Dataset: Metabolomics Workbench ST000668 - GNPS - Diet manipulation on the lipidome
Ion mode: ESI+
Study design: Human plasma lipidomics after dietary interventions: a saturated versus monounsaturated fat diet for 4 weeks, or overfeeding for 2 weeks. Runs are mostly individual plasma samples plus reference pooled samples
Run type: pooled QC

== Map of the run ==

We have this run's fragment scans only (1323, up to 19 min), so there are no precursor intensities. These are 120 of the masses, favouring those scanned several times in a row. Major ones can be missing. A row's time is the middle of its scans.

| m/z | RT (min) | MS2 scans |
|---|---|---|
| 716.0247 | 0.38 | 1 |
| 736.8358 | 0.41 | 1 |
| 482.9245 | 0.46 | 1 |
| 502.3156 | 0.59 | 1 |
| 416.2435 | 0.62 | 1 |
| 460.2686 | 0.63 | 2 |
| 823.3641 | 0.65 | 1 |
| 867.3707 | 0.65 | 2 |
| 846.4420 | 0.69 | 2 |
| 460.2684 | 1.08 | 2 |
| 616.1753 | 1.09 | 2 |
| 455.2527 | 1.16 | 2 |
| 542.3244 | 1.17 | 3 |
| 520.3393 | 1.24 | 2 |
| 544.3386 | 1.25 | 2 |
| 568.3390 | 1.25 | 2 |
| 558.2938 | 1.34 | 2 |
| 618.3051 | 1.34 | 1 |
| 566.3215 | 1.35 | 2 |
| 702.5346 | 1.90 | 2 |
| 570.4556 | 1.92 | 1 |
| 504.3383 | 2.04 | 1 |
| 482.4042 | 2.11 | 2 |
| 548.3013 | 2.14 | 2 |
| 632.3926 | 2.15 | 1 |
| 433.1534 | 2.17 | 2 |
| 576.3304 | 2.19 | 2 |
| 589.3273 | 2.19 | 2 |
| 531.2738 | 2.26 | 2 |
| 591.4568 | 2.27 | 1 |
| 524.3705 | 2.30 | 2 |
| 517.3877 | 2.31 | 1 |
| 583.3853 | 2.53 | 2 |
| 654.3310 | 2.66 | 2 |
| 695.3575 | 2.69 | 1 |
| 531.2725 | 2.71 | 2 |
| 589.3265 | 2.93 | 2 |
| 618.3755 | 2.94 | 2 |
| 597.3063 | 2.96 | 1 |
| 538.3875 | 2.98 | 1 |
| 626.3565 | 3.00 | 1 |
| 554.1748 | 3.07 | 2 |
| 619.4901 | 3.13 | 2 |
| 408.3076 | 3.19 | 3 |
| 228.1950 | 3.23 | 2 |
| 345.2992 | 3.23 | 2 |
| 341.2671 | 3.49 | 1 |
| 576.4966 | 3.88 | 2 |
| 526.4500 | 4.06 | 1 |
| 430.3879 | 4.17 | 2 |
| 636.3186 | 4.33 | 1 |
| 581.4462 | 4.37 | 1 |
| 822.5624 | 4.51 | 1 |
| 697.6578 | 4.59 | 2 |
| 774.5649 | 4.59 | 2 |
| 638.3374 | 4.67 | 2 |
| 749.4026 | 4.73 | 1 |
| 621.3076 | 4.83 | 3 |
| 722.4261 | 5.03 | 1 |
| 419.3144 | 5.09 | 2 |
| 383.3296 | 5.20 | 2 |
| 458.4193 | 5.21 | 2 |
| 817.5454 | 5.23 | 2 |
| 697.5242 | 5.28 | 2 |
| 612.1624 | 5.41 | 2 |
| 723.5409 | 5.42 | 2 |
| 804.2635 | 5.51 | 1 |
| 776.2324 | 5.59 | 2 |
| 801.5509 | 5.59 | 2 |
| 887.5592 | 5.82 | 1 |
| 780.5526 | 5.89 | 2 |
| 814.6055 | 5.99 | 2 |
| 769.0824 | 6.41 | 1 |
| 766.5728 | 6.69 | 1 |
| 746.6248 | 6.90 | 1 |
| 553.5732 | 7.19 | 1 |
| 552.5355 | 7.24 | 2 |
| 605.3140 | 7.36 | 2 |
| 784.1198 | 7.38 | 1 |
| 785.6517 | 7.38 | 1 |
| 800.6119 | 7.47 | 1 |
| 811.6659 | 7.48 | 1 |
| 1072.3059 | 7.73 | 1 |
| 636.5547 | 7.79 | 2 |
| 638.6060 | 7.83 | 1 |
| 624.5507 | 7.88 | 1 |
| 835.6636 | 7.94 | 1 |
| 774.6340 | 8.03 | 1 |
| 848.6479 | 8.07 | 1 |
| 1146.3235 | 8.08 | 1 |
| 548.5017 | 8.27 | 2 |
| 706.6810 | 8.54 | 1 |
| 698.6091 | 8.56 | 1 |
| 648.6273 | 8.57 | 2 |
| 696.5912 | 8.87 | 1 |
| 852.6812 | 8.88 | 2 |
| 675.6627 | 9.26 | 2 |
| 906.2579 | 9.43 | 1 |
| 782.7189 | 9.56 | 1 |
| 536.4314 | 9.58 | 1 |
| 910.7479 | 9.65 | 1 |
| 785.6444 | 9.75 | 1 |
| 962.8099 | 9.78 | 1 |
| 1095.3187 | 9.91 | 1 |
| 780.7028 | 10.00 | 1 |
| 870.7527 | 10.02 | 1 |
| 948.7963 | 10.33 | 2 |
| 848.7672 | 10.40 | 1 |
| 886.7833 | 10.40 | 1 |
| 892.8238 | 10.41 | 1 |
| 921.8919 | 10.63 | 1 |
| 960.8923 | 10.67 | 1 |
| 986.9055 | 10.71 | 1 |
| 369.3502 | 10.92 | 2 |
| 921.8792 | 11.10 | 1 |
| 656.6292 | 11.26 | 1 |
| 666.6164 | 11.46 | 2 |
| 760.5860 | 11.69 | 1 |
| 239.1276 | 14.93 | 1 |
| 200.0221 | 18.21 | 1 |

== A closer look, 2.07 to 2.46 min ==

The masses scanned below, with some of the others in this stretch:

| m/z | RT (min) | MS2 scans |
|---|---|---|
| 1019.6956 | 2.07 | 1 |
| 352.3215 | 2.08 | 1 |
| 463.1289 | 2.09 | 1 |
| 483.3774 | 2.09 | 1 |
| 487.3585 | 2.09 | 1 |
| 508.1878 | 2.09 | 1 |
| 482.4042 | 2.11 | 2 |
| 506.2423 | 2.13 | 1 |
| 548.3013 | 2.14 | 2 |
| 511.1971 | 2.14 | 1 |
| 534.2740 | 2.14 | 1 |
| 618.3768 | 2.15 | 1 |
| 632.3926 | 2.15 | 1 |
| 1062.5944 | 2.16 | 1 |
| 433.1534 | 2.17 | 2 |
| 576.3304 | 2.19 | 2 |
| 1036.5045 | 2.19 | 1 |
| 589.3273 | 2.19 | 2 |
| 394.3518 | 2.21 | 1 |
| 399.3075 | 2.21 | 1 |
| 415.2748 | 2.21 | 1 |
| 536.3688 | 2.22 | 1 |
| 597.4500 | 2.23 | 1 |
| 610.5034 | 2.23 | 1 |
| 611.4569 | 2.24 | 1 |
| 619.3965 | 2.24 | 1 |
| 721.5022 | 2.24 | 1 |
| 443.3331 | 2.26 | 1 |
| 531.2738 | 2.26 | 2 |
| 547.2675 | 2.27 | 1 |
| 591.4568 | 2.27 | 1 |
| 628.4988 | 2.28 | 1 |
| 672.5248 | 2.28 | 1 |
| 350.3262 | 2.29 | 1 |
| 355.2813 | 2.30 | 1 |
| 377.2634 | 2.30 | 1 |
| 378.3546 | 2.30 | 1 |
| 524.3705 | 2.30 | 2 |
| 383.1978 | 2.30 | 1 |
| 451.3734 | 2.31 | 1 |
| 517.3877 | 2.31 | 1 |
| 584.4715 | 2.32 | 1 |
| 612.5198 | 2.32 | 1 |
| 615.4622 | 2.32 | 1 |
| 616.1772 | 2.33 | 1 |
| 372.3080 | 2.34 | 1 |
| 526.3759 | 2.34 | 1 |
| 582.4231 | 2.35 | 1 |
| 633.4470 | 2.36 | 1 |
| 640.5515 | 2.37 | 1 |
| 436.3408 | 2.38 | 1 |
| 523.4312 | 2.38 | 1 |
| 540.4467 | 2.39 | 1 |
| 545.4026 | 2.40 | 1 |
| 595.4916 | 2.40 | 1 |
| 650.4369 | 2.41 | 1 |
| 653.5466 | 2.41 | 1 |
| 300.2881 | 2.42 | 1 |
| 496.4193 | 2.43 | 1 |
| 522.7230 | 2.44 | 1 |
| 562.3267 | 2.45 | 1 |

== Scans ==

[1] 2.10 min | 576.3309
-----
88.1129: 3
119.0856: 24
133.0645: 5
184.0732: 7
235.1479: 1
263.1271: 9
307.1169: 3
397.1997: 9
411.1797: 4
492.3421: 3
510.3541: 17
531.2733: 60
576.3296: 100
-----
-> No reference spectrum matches. Ranked ion formulas (unconfirmed): C30H51NNaO6S+ 0.10. Losses from the precursor: C2H7N to 531.2733. Small ions: 119.0856 C9H11+.

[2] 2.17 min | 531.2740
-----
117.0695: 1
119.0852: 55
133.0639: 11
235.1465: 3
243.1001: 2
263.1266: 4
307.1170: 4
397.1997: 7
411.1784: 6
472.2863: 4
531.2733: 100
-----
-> Tentative composition C33H39O6+. This ion alone may not settle the call.
Peak assignments:
531.2733 C33H39O6+ (precursor)
411.1784 C24H27O6+
397.1997 C24H29O5+
307.1170 C16H19O6+
263.1266 C15H19O4+
235.1465 C18H19+
133.0639 C9H9O+
119.0852 C9H11+

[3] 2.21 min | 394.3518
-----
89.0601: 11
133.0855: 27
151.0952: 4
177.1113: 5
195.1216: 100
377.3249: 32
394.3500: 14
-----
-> C21H48NO5+; most likely C21H44O5 as [M+NH4]+. No structure assigned. Likely class: Organooxygen compounds.
Peak assignments:
394.3500 C21H48NO5+ (precursor)
377.3249 C21H45O5+ (loss of NH3)
195.1216 C8H19O5+
151.0952 C6H15O4+
Structure candidates for C21H44O5 [M+NH4]+, most likely first:
2-[2-[2-(2-tridecoxyethoxy)ethoxy]ethoxy]ethanol, CCCCCCCCCCCCCOCCOCCOCCOCCO, p=0.26
2-[2-[2-[2-(11-methyldodecoxy)ethoxy]ethoxy]ethoxy]ethanol, CC(C)CCCCCCCCCCOCCOCCOCCOCCO, p=0.03
none of these, p=0.71

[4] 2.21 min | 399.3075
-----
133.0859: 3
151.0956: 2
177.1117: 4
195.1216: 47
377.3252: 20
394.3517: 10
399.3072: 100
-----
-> Appears at about the same time as scan 3, and the two masses fit one molecule, C21H44O5, as [M+NH4]+ there and [M+Na]+ here. That would make the ion C21H44NaO5+.
Peak assignments:
399.3072 C21H44NaO5+ (precursor)
195.1216 C8H19O5+

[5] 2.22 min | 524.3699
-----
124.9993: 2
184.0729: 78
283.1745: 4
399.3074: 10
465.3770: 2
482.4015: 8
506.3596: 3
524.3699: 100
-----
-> Composition C26H55NO7P+; not identified further. Likely class: Glycerophospholipids.
Peak assignments:
524.3699 C26H55NO7P+ (precursor)
506.3596 C26H53NO6P+ (loss of H2O)
184.0729 C5H15NO4P+

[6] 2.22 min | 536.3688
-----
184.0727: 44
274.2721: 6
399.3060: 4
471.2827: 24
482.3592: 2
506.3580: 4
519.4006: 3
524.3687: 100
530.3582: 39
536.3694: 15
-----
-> Tentative composition C27H55NO7P+. Likely class: Glycerophospholipids.
Peak assignments:
536.3694 C27H55NO7P+ (precursor)
506.3580 C26H53NO6P+ (loss of CH2O)
274.2721 C16H36NO2+
184.0727 C5H15NO4P+

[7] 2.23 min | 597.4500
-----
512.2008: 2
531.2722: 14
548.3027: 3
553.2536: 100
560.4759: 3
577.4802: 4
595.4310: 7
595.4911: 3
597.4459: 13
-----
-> Tentative composition C36H62NaO5+. This ion alone may not settle the call. Much of the strong signal is not assigned to this ion.

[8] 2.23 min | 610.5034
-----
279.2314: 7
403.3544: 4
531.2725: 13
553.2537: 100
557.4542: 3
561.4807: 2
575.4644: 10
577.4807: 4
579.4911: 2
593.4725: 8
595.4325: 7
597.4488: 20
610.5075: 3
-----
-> Tentative composition C36H68NO6+. Much of the strong signal is not assigned to this ion.

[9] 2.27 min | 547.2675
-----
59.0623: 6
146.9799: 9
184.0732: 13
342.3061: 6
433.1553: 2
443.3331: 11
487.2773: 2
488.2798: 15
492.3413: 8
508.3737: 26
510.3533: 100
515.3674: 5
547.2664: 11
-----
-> Tentative composition C25H45N2O7P2+. This ion alone may not settle the call. Much of the strong signal is not assigned to this ion.

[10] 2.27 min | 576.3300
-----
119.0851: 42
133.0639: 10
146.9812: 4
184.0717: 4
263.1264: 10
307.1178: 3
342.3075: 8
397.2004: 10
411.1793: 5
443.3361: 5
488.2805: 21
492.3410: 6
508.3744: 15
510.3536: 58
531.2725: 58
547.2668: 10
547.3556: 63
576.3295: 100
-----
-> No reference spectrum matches. Formula: undetermined. Losses from the precursor: C2H7N to 531.2725. Small ions: 119.0851 C9H11+.

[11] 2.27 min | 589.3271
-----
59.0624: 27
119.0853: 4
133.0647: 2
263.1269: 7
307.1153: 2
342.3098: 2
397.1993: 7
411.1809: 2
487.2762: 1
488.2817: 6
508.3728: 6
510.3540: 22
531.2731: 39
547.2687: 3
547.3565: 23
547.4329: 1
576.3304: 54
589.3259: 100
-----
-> Tentative composition C35H45N2O6+. This ion alone may not settle the call.

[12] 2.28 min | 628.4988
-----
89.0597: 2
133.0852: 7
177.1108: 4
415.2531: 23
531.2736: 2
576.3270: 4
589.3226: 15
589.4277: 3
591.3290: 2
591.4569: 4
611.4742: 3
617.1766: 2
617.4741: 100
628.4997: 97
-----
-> Composition C32H70NO10+; not identified further. This scan alone may not settle the call.

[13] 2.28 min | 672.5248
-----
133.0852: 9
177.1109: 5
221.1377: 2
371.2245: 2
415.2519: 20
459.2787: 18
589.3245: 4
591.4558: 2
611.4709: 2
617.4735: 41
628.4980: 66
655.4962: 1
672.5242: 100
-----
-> Tentative composition C34H74NO11+. This scan alone may not settle the call.

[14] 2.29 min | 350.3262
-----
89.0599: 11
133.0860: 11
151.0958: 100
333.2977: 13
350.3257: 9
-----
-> [M+NH4]+ of C19H40O4; a weak lead is 2-[2-(2-tridecoxyethoxy)ethoxy]ethanol, CCCCCCCCCCCCCOCCOCCOCCO or something close to it. Likely class: Organooxygen compounds.
Peak assignments:
350.3257 C19H44NO4+ (precursor)
333.2977 C19H41O4+ (loss of NH3)
151.0958 C6H15O4+

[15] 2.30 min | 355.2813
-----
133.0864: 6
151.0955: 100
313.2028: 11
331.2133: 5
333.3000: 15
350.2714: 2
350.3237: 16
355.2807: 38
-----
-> Elutes with scan 14, and together they fit one molecule, C19H40O4, as [M+NH4]+ there and [M+Na]+ here. The ion is then C19H40NaO4+.
Peak assignments:
355.2807 C19H40NaO4+ (precursor)
151.0955 C6H15O4+
Structure candidates for C19H40O4 [M+Na]+, most likely first:
2-[2-(2-tridecoxyethoxy)ethoxy]ethanol, CCCCCCCCCCCCCOCCOCCOCCO, p=0.50
none of these, p=0.50

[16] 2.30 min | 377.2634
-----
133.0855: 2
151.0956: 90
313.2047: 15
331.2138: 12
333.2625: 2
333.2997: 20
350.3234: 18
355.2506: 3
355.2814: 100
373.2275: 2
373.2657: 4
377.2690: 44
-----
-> Elutes with scan 14, and the two masses fit one molecule, C19H40O4, as [M+NH4]+ there and [M+2Na-H]+ here. From this scan alone: Tentative composition C21H38NaO4+. This ion alone may not settle the call. Much of the strong signal is not assigned to this ion.

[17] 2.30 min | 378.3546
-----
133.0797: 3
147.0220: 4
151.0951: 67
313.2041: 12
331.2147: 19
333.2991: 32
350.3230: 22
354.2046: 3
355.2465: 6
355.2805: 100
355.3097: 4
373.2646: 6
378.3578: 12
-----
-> Tentative composition C21H48NO4+. This scan alone may not settle the call.

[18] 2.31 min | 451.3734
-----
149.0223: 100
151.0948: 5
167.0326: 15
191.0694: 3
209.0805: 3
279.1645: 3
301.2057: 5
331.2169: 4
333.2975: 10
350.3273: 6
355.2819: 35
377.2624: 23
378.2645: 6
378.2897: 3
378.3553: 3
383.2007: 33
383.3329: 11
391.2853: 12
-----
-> Tentative composition C26H52NaO4+.

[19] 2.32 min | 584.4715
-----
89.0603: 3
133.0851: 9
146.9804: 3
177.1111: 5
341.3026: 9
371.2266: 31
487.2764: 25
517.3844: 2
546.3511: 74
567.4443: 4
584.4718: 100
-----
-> Composition C30H66NO9+; not identified further.

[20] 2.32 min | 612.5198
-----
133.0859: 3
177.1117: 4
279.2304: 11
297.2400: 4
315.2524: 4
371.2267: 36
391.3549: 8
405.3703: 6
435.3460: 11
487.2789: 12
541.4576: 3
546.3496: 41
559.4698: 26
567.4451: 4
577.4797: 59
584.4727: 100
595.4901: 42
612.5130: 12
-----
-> C36H70NO6+; most likely C36H66O6 as [M+NH4]+. No structure assigned.

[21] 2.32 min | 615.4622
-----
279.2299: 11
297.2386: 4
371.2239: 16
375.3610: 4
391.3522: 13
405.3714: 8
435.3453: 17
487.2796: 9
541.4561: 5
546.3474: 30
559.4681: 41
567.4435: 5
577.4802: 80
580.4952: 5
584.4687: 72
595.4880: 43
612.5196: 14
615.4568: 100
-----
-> Tentative composition C36H64NaO6+. Much of the strong signal is not assigned to this ion.

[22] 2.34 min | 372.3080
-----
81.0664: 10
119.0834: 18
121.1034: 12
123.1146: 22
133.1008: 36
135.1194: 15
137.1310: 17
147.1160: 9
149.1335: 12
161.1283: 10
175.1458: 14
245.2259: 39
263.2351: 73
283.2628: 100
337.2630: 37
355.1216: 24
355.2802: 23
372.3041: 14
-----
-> Composition C19H43NNaO4+; not identified further. This ion alone may not settle the call.
Peak assignments:
372.3041 C19H43NNaO4+ (precursor)
355.2802 C19H40NaO4+ (loss of NH3)
283.2628 C18H35O2+
245.2259 C18H29+
147.1160 C11H15+
133.1008 C10H13+

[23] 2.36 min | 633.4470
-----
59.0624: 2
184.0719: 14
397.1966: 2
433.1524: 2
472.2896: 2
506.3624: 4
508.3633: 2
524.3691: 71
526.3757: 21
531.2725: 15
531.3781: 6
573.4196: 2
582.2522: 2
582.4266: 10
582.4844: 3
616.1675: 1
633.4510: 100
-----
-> Comes out with scan 20, and the two masses fit one molecule, C36H66O6, as [M+NH4]+ there and [M+K]+ here. The ion is then C36H66KO6+.

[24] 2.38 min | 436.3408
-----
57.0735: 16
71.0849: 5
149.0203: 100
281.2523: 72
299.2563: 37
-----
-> C26H46NO4+; most likely C26H42O4 as [M+NH4]+. No structure assigned. Much of the strong signal is not assigned to this ion.

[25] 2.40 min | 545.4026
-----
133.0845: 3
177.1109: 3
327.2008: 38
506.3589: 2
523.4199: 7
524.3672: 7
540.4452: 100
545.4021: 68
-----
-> Tentative composition C28H58NaO8+. This ion alone may not settle the call.

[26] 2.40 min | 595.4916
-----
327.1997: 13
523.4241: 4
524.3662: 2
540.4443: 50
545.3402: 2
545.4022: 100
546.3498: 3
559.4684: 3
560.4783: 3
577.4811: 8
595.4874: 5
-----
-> Elutes with scan 20, and the two masses fit one molecule, C36H66O6, as [M+NH4]+ there and [M+H]+ here. The ion is then C36H67O6+.

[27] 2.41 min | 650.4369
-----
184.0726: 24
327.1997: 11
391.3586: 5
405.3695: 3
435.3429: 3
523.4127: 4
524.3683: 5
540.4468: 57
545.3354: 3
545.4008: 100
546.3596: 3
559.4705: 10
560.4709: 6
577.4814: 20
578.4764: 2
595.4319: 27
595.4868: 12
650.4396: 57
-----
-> Tentative composition C33H65NO9P+.

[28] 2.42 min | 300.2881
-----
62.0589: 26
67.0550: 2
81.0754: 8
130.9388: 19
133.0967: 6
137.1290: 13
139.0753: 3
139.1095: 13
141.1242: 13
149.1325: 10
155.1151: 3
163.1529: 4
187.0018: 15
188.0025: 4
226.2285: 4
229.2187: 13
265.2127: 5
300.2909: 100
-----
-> Lipid: NAE 16:0 (C18H37NO2, [M+H]+). The spectrum gives chain length, not branching or attachment site.
Peak assignments:
300.2909 C18H38NO2+ (precursor)
149.1325 C11H17+
67.0550 C5H7+
62.0589 C2H8NO+

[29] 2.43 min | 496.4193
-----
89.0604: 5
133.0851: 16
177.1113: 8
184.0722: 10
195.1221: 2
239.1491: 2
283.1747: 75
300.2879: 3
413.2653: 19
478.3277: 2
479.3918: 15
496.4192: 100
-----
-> C26H58NO7+; most likely C26H54O7 as [M+NH4]+. No structure assigned.
Peak assignments:
496.4192 C26H58NO7+ (precursor)
479.3918 C26H55O7+ (loss of NH3)
283.1747 C12H27O7+
Structure candidates for C26H54O7 [M+NH4]+, most likely first:
3,6,9,12,15,18-Hexaoxadotriacontan-1-ol, CCCCCCCCCCCCCCOCCOCCOCCOCCOCCOCCO, p=0.48
CCCCCCCCCCCCC(C)OCCOCCOCCOCCOCCOCCO (in silico), p=0.05
none of these, p=0.47

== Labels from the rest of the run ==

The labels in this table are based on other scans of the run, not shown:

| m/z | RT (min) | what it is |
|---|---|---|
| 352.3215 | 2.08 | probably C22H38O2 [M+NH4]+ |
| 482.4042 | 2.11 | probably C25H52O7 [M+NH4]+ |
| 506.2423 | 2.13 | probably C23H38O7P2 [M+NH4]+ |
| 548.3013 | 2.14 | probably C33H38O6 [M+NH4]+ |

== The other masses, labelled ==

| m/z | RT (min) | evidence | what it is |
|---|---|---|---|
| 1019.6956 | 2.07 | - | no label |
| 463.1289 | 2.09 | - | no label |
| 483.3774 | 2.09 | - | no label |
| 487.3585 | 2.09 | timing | probably [M+Na]+ of the molecule that gives 482.4042 (C25H52O7) |
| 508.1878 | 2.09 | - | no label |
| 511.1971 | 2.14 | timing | probably [M+Na]+ of the molecule that gives 506.2423 (C23H38O7P2) |
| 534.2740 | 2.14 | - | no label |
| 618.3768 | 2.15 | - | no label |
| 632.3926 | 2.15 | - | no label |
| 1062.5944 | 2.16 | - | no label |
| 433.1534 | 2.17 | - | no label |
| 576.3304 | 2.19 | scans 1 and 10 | no label |
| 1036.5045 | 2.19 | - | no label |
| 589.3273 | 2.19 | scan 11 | tentatively C35H45N2O6+ |
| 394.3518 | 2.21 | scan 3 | probably C21H44O5 [M+NH4]+ |
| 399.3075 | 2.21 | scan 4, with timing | probably [M+Na]+ of the molecule that gives 394.3518 (C21H44O5) |
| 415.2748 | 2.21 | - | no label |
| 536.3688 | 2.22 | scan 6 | tentatively C27H55NO7P+ |
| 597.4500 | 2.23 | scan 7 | tentatively C36H62NaO5+ (the spectrum may be mixed) |
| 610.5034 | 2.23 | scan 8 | tentatively C36H68NO6+ (the spectrum may be mixed) |
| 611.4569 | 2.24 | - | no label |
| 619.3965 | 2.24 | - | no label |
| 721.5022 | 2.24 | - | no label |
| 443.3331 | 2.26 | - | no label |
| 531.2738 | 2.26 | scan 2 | tentatively C33H39O6+ |
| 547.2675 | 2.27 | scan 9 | tentatively C25H45N2O7P2+ (the spectrum may be mixed) |
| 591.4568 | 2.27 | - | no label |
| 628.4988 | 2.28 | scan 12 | probably C32H70NO10+, in a PEG-type series, so probably a contaminant |
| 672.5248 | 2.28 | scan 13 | tentatively C34H74NO11+, in a PEG-type series, so probably a contaminant |
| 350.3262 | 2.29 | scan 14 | tentatively 2-[2-(2-tridecoxyethoxy)ethoxy]ethanol or an isomer, C19H40O4 [M+NH4]+, usually a lab contaminant |
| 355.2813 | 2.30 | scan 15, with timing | probably [M+Na]+ of the molecule that gives 350.3262 (tentatively 2-[2-(2-tridecoxyethoxy)ethoxy]ethanol or an isomer), usually a lab contaminant |
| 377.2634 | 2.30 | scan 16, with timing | tentatively C21H38NaO4+ (the spectrum may be mixed), though it may just be [M+2Na-H]+ of the molecule that gives 350.3262 (tentatively 2-[2-(2-tridecoxyethoxy)ethoxy]ethanol or an isomer), usually a lab contaminant |
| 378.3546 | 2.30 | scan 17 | tentatively C21H48NO4+ |
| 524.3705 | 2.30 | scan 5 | C26H55NO7P+ |
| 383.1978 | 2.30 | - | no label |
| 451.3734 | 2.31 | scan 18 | tentatively C26H52NaO4+ |
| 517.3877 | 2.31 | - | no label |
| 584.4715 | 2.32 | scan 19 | probably C30H66NO9+, in a PEG-type series, so probably a contaminant |
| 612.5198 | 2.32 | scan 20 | probably C36H66O6 [M+NH4]+ |
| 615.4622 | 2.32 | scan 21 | tentatively C36H64NaO6+ (the spectrum may be mixed) |
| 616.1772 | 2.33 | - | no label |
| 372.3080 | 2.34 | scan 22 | probably C19H43NNaO4+ |
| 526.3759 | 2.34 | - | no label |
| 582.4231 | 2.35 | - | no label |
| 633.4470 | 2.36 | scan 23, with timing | probably [M+K]+ of the molecule that gives 612.5198 (C36H66O6) |
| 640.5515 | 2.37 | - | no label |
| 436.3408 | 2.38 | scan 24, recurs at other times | probably C26H42O4 [M+NH4]+ (the spectrum may be mixed) (perhaps background, or a peak's tail) |
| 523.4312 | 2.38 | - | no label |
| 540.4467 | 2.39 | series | probably an ethoxylated polymer, in a series 44.026 Da apart in neutral mass |
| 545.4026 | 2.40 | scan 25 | tentatively C28H58NaO8+ |
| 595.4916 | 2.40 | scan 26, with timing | probably [M+H]+ of the molecule that gives 612.5198 (C36H66O6) |
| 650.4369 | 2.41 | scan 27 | tentatively C33H65NO9P+ |
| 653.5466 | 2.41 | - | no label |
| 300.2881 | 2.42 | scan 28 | NAE 16:0, C18H37NO2 [M+H]+ |
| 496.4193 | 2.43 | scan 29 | probably C26H54O7 [M+NH4]+, in a PEG-type series, so probably a contaminant |
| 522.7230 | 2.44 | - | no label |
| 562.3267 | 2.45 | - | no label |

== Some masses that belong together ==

- At 2.11 min, 2 masses probably come from one molecule, C25H52O7: 482.4042 [M+NH4]+ and 487.3585 [M+Na]+.
- At 2.13 min, 2 masses probably come from one molecule, C23H38O7P2: 506.2423 [M+NH4]+ and 511.1971 [M+Na]+.
- At 2.21 min, 2 masses probably come from one molecule, C21H44O5: 394.3518 [M+NH4]+ and 399.3075 [M+Na]+.
- At 2.29 min, 2 masses probably come from one molecule, tentatively 2-[2-(2-tridecoxyethoxy)ethoxy]ethanol or an isomer (C19H40O4), usually a lab contaminant: 350.3262 [M+NH4]+ and 355.2813 [M+Na]+.
- At 2.32 min, 3 masses probably come from one molecule, C36H66O6: 612.5198 [M+NH4]+, 595.4916 [M+H]+ and 633.4470 [M+K]+.